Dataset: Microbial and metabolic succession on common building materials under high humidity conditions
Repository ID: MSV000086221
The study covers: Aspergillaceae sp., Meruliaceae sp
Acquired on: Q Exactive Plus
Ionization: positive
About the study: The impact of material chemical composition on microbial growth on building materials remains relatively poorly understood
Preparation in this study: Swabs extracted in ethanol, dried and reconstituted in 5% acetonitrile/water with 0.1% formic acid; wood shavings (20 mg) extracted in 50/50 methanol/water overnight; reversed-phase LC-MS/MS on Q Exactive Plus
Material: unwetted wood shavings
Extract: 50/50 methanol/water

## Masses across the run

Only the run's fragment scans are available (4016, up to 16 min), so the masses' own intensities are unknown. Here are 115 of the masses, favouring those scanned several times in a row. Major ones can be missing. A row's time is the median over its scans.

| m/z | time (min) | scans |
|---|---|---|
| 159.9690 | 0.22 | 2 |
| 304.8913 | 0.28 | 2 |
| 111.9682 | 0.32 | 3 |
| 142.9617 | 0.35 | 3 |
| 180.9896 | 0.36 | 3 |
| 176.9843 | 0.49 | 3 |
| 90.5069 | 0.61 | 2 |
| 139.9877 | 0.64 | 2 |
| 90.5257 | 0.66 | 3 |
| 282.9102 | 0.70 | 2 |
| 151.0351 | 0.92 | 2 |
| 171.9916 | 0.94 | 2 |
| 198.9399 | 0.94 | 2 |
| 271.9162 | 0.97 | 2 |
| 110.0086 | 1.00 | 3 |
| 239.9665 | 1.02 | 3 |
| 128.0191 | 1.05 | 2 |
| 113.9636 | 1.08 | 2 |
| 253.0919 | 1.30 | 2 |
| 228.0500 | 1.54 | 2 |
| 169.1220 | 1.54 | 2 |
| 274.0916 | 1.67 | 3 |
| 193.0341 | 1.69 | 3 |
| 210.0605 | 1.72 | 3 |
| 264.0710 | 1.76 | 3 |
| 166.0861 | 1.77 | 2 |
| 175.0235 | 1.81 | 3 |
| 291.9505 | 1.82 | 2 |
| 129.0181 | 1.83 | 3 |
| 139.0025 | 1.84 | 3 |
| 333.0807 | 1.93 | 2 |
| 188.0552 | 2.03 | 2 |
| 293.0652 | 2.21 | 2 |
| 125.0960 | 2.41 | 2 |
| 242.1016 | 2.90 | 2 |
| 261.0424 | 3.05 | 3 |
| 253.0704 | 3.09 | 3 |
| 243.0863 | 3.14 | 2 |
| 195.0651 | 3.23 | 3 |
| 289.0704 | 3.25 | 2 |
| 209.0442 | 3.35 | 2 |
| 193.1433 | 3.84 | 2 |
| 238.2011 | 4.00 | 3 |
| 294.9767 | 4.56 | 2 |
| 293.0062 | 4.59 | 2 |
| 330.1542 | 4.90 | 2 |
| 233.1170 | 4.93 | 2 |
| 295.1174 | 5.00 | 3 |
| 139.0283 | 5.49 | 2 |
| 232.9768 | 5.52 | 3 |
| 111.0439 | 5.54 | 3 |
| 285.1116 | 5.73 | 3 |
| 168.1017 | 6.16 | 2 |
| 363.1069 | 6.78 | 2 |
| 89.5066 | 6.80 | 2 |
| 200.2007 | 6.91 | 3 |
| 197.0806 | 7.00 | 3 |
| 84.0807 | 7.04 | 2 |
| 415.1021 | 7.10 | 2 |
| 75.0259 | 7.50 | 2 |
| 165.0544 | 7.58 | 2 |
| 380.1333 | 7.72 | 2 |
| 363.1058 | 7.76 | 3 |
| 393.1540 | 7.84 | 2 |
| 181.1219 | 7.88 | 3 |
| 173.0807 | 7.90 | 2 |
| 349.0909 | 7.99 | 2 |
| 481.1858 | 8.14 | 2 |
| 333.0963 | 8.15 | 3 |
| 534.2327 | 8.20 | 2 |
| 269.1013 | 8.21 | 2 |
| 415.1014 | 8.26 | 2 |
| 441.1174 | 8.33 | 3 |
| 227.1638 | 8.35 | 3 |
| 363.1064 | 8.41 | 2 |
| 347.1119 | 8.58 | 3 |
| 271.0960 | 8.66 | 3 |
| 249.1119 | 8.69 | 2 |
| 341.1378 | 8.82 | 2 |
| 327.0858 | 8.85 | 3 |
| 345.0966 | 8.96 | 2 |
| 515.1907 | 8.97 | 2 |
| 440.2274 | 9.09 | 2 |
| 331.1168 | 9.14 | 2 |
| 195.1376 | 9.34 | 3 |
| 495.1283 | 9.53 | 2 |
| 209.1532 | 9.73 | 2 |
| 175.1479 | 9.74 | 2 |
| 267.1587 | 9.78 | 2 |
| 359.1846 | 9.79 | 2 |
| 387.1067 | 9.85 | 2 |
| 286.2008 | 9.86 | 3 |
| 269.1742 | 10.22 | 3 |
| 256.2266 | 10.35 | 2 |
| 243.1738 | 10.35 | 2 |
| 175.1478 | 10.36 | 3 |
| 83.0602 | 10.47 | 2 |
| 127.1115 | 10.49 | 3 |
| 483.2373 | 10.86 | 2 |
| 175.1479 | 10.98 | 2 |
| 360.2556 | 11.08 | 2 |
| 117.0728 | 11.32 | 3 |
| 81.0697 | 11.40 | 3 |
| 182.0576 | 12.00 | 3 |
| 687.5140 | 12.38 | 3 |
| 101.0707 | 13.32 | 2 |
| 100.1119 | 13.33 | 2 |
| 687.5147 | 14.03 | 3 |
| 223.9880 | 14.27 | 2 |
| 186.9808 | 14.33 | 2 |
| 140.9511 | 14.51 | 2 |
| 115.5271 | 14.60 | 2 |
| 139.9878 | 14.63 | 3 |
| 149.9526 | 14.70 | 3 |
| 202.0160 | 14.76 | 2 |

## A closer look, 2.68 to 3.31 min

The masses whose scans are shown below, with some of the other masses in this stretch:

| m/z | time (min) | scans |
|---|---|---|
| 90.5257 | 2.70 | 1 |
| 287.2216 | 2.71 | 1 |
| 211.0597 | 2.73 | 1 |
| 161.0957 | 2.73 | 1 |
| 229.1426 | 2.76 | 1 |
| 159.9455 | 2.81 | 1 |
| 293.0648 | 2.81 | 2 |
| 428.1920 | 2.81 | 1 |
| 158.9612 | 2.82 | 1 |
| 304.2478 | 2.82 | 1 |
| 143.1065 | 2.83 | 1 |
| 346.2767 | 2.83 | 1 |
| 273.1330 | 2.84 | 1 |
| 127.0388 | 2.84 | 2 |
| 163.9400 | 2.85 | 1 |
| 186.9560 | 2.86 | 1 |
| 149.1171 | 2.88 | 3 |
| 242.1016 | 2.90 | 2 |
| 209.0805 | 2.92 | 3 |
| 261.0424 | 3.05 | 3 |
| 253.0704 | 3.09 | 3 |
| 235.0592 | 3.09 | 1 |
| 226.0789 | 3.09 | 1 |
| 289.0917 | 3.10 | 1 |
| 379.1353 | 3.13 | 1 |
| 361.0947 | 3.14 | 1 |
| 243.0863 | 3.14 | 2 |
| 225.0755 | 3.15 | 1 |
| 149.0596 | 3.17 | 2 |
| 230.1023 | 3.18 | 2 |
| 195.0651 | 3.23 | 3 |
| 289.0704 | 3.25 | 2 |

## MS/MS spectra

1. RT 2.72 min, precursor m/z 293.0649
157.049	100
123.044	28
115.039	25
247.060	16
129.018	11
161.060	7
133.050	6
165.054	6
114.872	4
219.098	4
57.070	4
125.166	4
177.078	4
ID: Ion formula C14H13O7+; adduct and structure open.
Peaks: m/z 247.060 C13H11O5+ loss of CH2O2 | m/z 165.054 C9H9O3+ | m/z 161.060 C10H9O2+ | m/z 157.049 C7H9O4+ | m/z 129.018 C5H5O4+ | m/z 123.044 C7H7O2+ | m/z 115.039 C5H7O3+

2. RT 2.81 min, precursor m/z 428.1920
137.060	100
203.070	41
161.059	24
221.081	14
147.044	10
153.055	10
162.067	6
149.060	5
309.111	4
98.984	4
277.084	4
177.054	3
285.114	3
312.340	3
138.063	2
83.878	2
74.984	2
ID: Likely formula C20H26O9 ([M+NH4]+, ion C20H30NO9+).
Peaks: m/z 309.111 C19H17O4+ | m/z 221.081 C12H13O4+ | m/z 203.070 C12H11O3+ | m/z 161.059 C10H9O2+ | m/z 153.055 C8H9O3+ | m/z 149.060 C9H9O2+ | m/z 147.044 C9H7O2+ | m/z 137.060 C8H9O2+
Chance of each structure for C20H26O9 [M+NH4]+: COc1cc(C(O)C(CO)Oc2ccc(C(O)C(O)CO)cc2OC)ccc1O (49%) | not listed (51%)

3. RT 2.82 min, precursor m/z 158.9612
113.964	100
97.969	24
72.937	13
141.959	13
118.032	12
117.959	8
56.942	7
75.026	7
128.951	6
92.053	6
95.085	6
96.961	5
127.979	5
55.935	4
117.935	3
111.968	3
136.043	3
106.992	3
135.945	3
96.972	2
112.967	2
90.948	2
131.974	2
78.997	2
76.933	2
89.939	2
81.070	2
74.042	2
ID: Likely inorganic or metal-containing ion.

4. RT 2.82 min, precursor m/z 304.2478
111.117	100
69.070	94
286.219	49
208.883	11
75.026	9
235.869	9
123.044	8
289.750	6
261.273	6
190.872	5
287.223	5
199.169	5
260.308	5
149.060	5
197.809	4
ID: Tentatively 2,2,4-Trimethyl-1,3-pentadienol diisobutyrate, CC(C)C(=O)OCC(C)(C)C(OC(=O)C(C)C)C(C)C (C16H30O4, [M+NH4]+). Class: Carboxylic acids and derivatives.
Peaks: m/z 199.169 C12H23O2+ | m/z 123.044 C7H7O2+ | m/z 111.117 C8H15+ | m/z 69.070 C5H9+
Chance of each structure for C16H30O4 [M+NH4]+: 2,2,4-Trimethyl-1,3-pentadienol diisobutyrate, CC(C)C(=O)OCC(C)(C)C(OC(=O)C(C)C)C(C)C (65%) | not listed (35%)

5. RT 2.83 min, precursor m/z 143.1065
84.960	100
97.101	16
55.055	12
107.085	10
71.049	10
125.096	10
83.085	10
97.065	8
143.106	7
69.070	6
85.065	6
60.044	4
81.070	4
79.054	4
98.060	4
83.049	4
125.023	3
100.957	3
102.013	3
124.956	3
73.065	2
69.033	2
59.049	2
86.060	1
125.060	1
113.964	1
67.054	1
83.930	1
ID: Likely formula C8H14O2 ([M+H]+, ion C8H15O2+). Some main peaks are unassigned, so the spectrum may be mixed.

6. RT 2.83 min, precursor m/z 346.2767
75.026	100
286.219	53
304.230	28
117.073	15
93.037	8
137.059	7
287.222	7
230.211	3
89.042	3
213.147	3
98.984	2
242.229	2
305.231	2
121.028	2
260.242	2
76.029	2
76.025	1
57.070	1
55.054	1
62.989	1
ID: Losses from the precursor: C3H6 to 304.230. Candidate ion formulas, none certain: C19H40NO2S+, score 0.40.

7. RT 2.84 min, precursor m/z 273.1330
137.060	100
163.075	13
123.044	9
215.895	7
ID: Likely formula C13H20O6 ([M+H]+, ion C13H21O6+).
Peaks: m/z 163.075 C10H11O2+ | m/z 137.060 C8H9O2+ | m/z 123.044 C7H7O2+
Chance of each structure for C13H20O6 [M+H]+: Syringolide 1, CCCCCC1(O)OC2C(O)COC23COC(=O)C13 (13%) | COc1cc(CC(O)COCC(O)CO)ccc1O (3%) | COC(=O)C=CCCC1OC2OC(C)(C)OC2C1O (3%) | not listed (81%)

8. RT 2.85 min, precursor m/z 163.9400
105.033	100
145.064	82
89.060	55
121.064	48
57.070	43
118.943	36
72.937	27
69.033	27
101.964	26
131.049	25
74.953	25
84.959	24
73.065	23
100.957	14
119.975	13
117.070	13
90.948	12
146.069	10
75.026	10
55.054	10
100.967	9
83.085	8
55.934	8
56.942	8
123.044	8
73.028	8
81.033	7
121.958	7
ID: Likely inorganic or metal-containing ion.

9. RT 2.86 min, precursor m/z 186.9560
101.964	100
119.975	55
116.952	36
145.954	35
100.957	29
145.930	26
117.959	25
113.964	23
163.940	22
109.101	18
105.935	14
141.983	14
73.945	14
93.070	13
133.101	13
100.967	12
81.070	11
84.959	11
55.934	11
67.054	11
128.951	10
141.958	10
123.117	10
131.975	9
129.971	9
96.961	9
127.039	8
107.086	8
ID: Likely inorganic or metal-containing ion.

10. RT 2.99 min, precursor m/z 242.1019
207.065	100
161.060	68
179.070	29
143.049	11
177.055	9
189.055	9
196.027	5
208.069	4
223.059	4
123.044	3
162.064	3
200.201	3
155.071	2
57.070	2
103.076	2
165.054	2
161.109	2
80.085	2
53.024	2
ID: Likely formula C11H12O5 ([M+NH4]+, ion C11H16NO5+).
Peaks: m/z 207.065 C11H11O4+ loss of H2O + NH3 | m/z 189.055 C11H9O3+ loss of 2 H2O + NH3 | m/z 179.070 C10H11O3+ loss of CH5NO2 | m/z 177.055 C10H9O3+ | m/z 161.060 C10H9O2+ | m/z 143.049 C10H7O+
Chance of each structure for C11H12O5 [M+NH4]+: 5-(3,4-dihydroxyphenyl)-4-oxopentanoic acid, O=C(O)CCC(=O)Cc1ccc(O)c(O)c1 (7%) | O=C1CCC(Cc2cc(O)c(O)c(O)c2)O1 (4%) | not listed (89%)

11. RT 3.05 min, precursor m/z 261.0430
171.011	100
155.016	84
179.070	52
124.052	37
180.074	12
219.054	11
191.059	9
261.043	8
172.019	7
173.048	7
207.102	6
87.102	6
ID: Likely formula C10H12O6S ([M+H]+, ion C10H13O6S+).
Peaks: m/z 261.043 C10H13O6S+ precursor | m/z 179.070 C10H11O3+ loss of H2O3S | m/z 171.011 C7H7O3S+ loss of C3H6O3 | m/z 155.016 C7H7O2S+ | m/z 124.052 C7H8O2+•

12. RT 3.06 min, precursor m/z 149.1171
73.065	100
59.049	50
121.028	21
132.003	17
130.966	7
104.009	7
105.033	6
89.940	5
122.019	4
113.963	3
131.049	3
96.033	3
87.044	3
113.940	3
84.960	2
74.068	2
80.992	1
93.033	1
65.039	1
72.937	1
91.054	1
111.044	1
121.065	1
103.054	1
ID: Likely formula C7H16O3 ([M+H]+, ion C7H17O3+).
Peaks: m/z 73.065 C4H9O+ loss of C3H8O2 | m/z 59.049 C3H7O+ loss of C4H10O2

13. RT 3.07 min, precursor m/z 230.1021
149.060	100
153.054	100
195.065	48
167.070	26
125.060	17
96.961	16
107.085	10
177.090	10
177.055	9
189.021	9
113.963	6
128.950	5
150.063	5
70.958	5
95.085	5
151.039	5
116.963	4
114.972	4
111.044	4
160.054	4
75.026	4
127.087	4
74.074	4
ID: Likely formula C10H12O5 ([M+NH4]+, ion C10H16NO5+).
Peaks: m/z 195.065 C10H11O4+ loss of H2O + NH3 | m/z 177.055 C10H9O3+ loss of 2 H2O + NH3 | m/z 167.070 C9H11O3+ loss of CH5NO2 | m/z 153.054 C8H9O3+ loss of C2H7NO2 | m/z 151.039 C8H7O3+ | m/z 149.060 C9H9O2+ | m/z 125.060 C7H9O2+ | m/z 111.044 C6H7O2+ | m/z 107.085 C8H11+ | m/z 95.085 C7H11+

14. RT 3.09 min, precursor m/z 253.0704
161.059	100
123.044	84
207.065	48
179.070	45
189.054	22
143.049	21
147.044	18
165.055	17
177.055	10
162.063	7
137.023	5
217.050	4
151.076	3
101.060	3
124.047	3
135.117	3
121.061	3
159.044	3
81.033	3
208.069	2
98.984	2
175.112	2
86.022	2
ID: Likely formula C12H12O6 ([M+H]+, ion C12H13O6+).
Peaks: m/z 217.050 C12H9O4+ loss of 2 H2O | m/z 207.065 C11H11O4+ loss of CH2O2 | m/z 189.054 C11H9O3+ loss of CH2O2 + H2O | m/z 179.070 C10H11O3+ loss of C2H2O3 | m/z 177.055 C10H9O3+ loss of C2H4O3 | m/z 165.055 C9H9O3+ loss of C3H4O3 | m/z 161.059 C10H9O2+ loss of C2H4O4 | m/z 147.044 C9H7O2+ | m/z 143.049 C10H7O+ | m/z 137.023 C7H5O3+ | m/z 123.044 C7H7O2+

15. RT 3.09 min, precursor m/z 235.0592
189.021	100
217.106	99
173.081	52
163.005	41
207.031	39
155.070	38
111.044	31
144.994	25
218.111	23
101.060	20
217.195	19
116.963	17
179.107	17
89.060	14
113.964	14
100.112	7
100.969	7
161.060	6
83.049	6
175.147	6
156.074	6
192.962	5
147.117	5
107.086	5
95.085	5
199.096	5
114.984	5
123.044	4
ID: Tentative composition C12H11O5+. Another ion of the same compound would help confirm this. Some main peaks are unassigned, so the spectrum may be mixed.

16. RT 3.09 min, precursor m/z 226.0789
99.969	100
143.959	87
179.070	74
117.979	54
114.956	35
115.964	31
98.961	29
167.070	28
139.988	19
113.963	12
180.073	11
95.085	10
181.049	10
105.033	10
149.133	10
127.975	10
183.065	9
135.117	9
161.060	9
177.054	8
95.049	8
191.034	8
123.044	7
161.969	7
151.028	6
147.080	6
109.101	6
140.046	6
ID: Ion formula C11H13O5+; adduct and structure open. The selected precursor is its M+1 isotope peak.

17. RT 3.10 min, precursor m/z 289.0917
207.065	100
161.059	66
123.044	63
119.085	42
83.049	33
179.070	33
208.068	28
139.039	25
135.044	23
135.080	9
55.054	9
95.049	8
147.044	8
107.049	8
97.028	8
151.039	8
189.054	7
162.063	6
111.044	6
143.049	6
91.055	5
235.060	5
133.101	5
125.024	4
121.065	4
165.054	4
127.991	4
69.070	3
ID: Likely formula C12H16O8 ([M+H]+, ion C12H17O8+).
Peaks: m/z 235.060 C12H11O5+ loss of 3 H2O | m/z 207.065 C11H11O4+ | m/z 189.054 C11H9O3+ | m/z 179.070 C10H11O3+ | m/z 165.054 C9H9O3+ | m/z 161.059 C10H9O2+ | m/z 151.039 C8H7O3+ | m/z 147.044 C9H7O2+ | m/z 143.049 C10H7O+ | m/z 139.039 C7H7O3+ | m/z 135.080 C9H11O+ | m/z 135.044 C8H7O2+ | m/z 133.101 C10H13+ | m/z 125.024 C6H5O3+ | m/z 123.044 C7H7O2+ | m/z 121.065 C8H9O+ | m/z 119.085 C9H11+ | m/z 111.044 C6H7O2+ | m/z 107.049 C7H7O+ | m/z 97.028 C5H5O2+ | m/z 95.049 C6H7O+ | m/z 91.055 C7H7+ | m/z 83.049 C5H7O+ | m/z 55.054 C4H7+
Chance of each structure for C12H16O8 [M+H]+: 1-methylhept-6-ene-1,2,4,5-tetracarboxylic acid, C=CC(C(=O)O)C(CC(C(=O)O)C(C)C(=O)O)C(=O)O (7%) | 2-[2,3,4-tris(carboxymethyl)cyclobutyl]acetic acid, O=C(O)CC1C(CC(=O)O)C(CC(=O)O)C1CC(=O)O (7%) | oct-4-ene-1,2,7,8-tetracarboxylic acid, O=C(O)CC(CC=CCC(CC(=O)O)C(=O)O)C(=O)O (4%) | not listed (82%)

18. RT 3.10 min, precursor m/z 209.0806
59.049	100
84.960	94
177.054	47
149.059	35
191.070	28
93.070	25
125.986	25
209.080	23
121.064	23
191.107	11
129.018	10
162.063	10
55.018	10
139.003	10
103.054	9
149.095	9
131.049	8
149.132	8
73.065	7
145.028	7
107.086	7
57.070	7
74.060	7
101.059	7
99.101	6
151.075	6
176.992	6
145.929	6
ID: Ion formula C11H13O4+; adduct and structure open.
Peaks: m/z 209.080 C11H13O4+ precursor | m/z 191.070 C11H11O3+ loss of H2O | m/z 177.054 C10H9O3+ loss of CH4O | m/z 151.075 C9H11O2+ loss of C2H2O2 | m/z 149.059 C9H9O2+ loss of C2H4O2 | m/z 145.028 C9H5O2+ | m/z 131.049 C9H7O+ loss of C2H6O3 | m/z 129.018 C5H5O4+ loss of C6H8 | m/z 121.064 C8H9O+ loss of C3H4O3 | m/z 107.086 C8H11+ | m/z 103.054 C8H7+ | m/z 101.059 C5H9O2+ | m/z 93.070 C7H9+ | m/z 73.065 C4H9O+ | m/z 59.049 C3H7O+ | m/z 57.070 C4H9+ | m/z 55.018 C3H3O+
Chance of each structure for C11H12O4 [M+H]+: Sinapaldehyde, COc1cc(C=CC=O)cc(OC)c1O (19%) | Methyl ferulate, COC(=O)C=Cc1ccc(O)c(OC)c1 (6%) | not listed (75%)

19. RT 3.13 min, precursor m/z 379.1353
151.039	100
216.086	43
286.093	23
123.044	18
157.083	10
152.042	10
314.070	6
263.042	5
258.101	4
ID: Small ions: 123.044 C7H7O2+.

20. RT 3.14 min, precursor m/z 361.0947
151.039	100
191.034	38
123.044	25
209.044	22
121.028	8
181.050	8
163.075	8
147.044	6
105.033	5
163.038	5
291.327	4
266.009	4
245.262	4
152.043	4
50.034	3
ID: Candidate ion formulas, none certain: C15H21O8S+, score 0.89. The first would be C15H20O8S as [M+H]+. Assuming C15H21O8S+: fragment formulas: 209.044 C10H9O5+, 191.034 C10H7O4+, 181.050 C9H9O4+, 163.075 C10H11O2+, 163.038 C9H7O3+, 151.039 C8H7O3+, 147.044 C9H7O2+, 123.044 C7H7O2+, 121.028 C7H5O2+, 105.033 C7H5O+.

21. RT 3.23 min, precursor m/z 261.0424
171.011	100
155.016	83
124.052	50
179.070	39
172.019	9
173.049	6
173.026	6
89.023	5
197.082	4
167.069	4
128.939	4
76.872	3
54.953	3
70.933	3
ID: Likely formula C10H12O6S ([M+H]+, ion C10H13O6S+).
Peaks: m/z 179.070 C10H11O3+ loss of H2O3S | m/z 173.026 C7H9O3S+ loss of C3H4O3 | m/z 171.011 C7H7O3S+ loss of C3H6O3 | m/z 155.016 C7H7O2S+ | m/z 124.052 C7H8O2+• | m/z 89.023 C3H5O3+

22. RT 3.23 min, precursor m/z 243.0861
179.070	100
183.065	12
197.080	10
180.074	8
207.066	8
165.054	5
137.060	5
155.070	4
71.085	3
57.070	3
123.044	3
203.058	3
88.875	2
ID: Likely formula C11H14O6 ([M+H]+, ion C11H15O6+).
Peaks: m/z 207.066 C11H11O4+ loss of 2 H2O | m/z 197.080 C10H13O4+ loss of CH2O2 | m/z 183.065 C9H11O4+ loss of C2H4O2 | m/z 179.070 C10H11O3+ loss of CH2O2 + H2O | m/z 165.054 C9H9O3+ loss of C2H6O3 | m/z 137.060 C8H9O2+

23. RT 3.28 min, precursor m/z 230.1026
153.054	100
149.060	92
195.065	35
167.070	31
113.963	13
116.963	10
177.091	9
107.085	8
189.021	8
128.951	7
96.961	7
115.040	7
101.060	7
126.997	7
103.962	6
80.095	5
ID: Likely formula C10H12O5 ([M+NH4]+, ion C10H16NO5+).
Peaks: m/z 195.065 C10H11O4+ loss of H2O + NH3 | m/z 167.070 C9H11O3+ loss of CH5NO2 | m/z 153.054 C8H9O3+ loss of C2H7NO2 | m/z 149.060 C9H9O2+ | m/z 107.085 C8H11+ | m/z 101.060 C5H9O2+

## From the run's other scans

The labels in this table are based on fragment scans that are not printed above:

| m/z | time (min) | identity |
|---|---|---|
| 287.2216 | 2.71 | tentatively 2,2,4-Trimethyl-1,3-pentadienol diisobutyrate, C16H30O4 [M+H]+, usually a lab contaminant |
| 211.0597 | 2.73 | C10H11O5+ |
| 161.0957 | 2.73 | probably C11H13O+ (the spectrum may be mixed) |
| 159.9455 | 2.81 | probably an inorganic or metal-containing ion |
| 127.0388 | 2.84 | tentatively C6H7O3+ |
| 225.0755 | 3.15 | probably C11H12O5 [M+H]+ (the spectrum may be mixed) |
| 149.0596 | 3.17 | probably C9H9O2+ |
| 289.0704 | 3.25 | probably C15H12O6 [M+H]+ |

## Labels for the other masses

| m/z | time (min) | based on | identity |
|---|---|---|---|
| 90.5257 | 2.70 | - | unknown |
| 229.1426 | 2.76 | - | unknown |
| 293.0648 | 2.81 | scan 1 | C14H13O7+ |
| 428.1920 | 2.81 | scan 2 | probably C20H26O9 [M+NH4]+ |
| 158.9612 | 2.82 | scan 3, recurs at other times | probably an inorganic or metal-containing ion (perhaps background, or a peak's tail) |
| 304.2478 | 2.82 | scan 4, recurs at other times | tentatively 2,2,4-Trimethyl-1,3-pentadienol diisobutyrate, C16H30O4 [M+NH4]+, usually a lab contaminant (perhaps background, or a peak's tail) |
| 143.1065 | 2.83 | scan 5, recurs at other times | probably C8H14O2 [M+H]+ (the spectrum may be mixed) (perhaps background, or a peak's tail) |
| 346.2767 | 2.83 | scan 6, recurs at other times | unknown (perhaps background, or a peak's tail) |
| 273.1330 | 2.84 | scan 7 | probably C13H20O6 [M+H]+ |
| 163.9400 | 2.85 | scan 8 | probably an inorganic or metal-containing ion |
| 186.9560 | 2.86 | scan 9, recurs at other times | probably an inorganic or metal-containing ion (perhaps background, or a peak's tail) |
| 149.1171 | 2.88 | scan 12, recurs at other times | probably C7H16O3 [M+H]+ (perhaps background, or a peak's tail) |
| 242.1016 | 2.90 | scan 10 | probably C11H12O5 [M+NH4]+ |
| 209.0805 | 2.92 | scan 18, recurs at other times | C11H13O4+ (perhaps background, or a peak's tail) |
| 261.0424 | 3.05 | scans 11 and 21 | probably C10H12O6S [M+H]+ |
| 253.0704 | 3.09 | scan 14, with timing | probably [M+H-2H2O]+ of the molecule that gives 289.0917 (C12H16O8) |
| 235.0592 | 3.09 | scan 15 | tentatively C12H11O5+ (the spectrum may be mixed) |
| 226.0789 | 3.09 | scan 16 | perhaps an isotope peak of C11H13O5+ |
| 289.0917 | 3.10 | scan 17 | probably C12H16O8 [M+H]+ |
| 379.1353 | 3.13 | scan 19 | unknown |
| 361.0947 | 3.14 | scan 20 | unknown |
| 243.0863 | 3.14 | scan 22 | probably C11H14O6 [M+H]+ |
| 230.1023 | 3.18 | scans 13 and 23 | probably C10H12O5 [M+NH4]+ |
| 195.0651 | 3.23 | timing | probably [M+H-H2O]+ of the molecule that gives 230.1023 (C10H12O5) |

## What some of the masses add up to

- At 3.10 min, 2 masses probably come from one molecule, C12H16O8: 289.0917 [M+H]+ and 253.0704 [M+H-2H2O]+.
- At 3.18 min, 2 masses probably come from one molecule, C10H12O5: 230.1023 [M+NH4]+ and 195.0651 [M+H-H2O]+.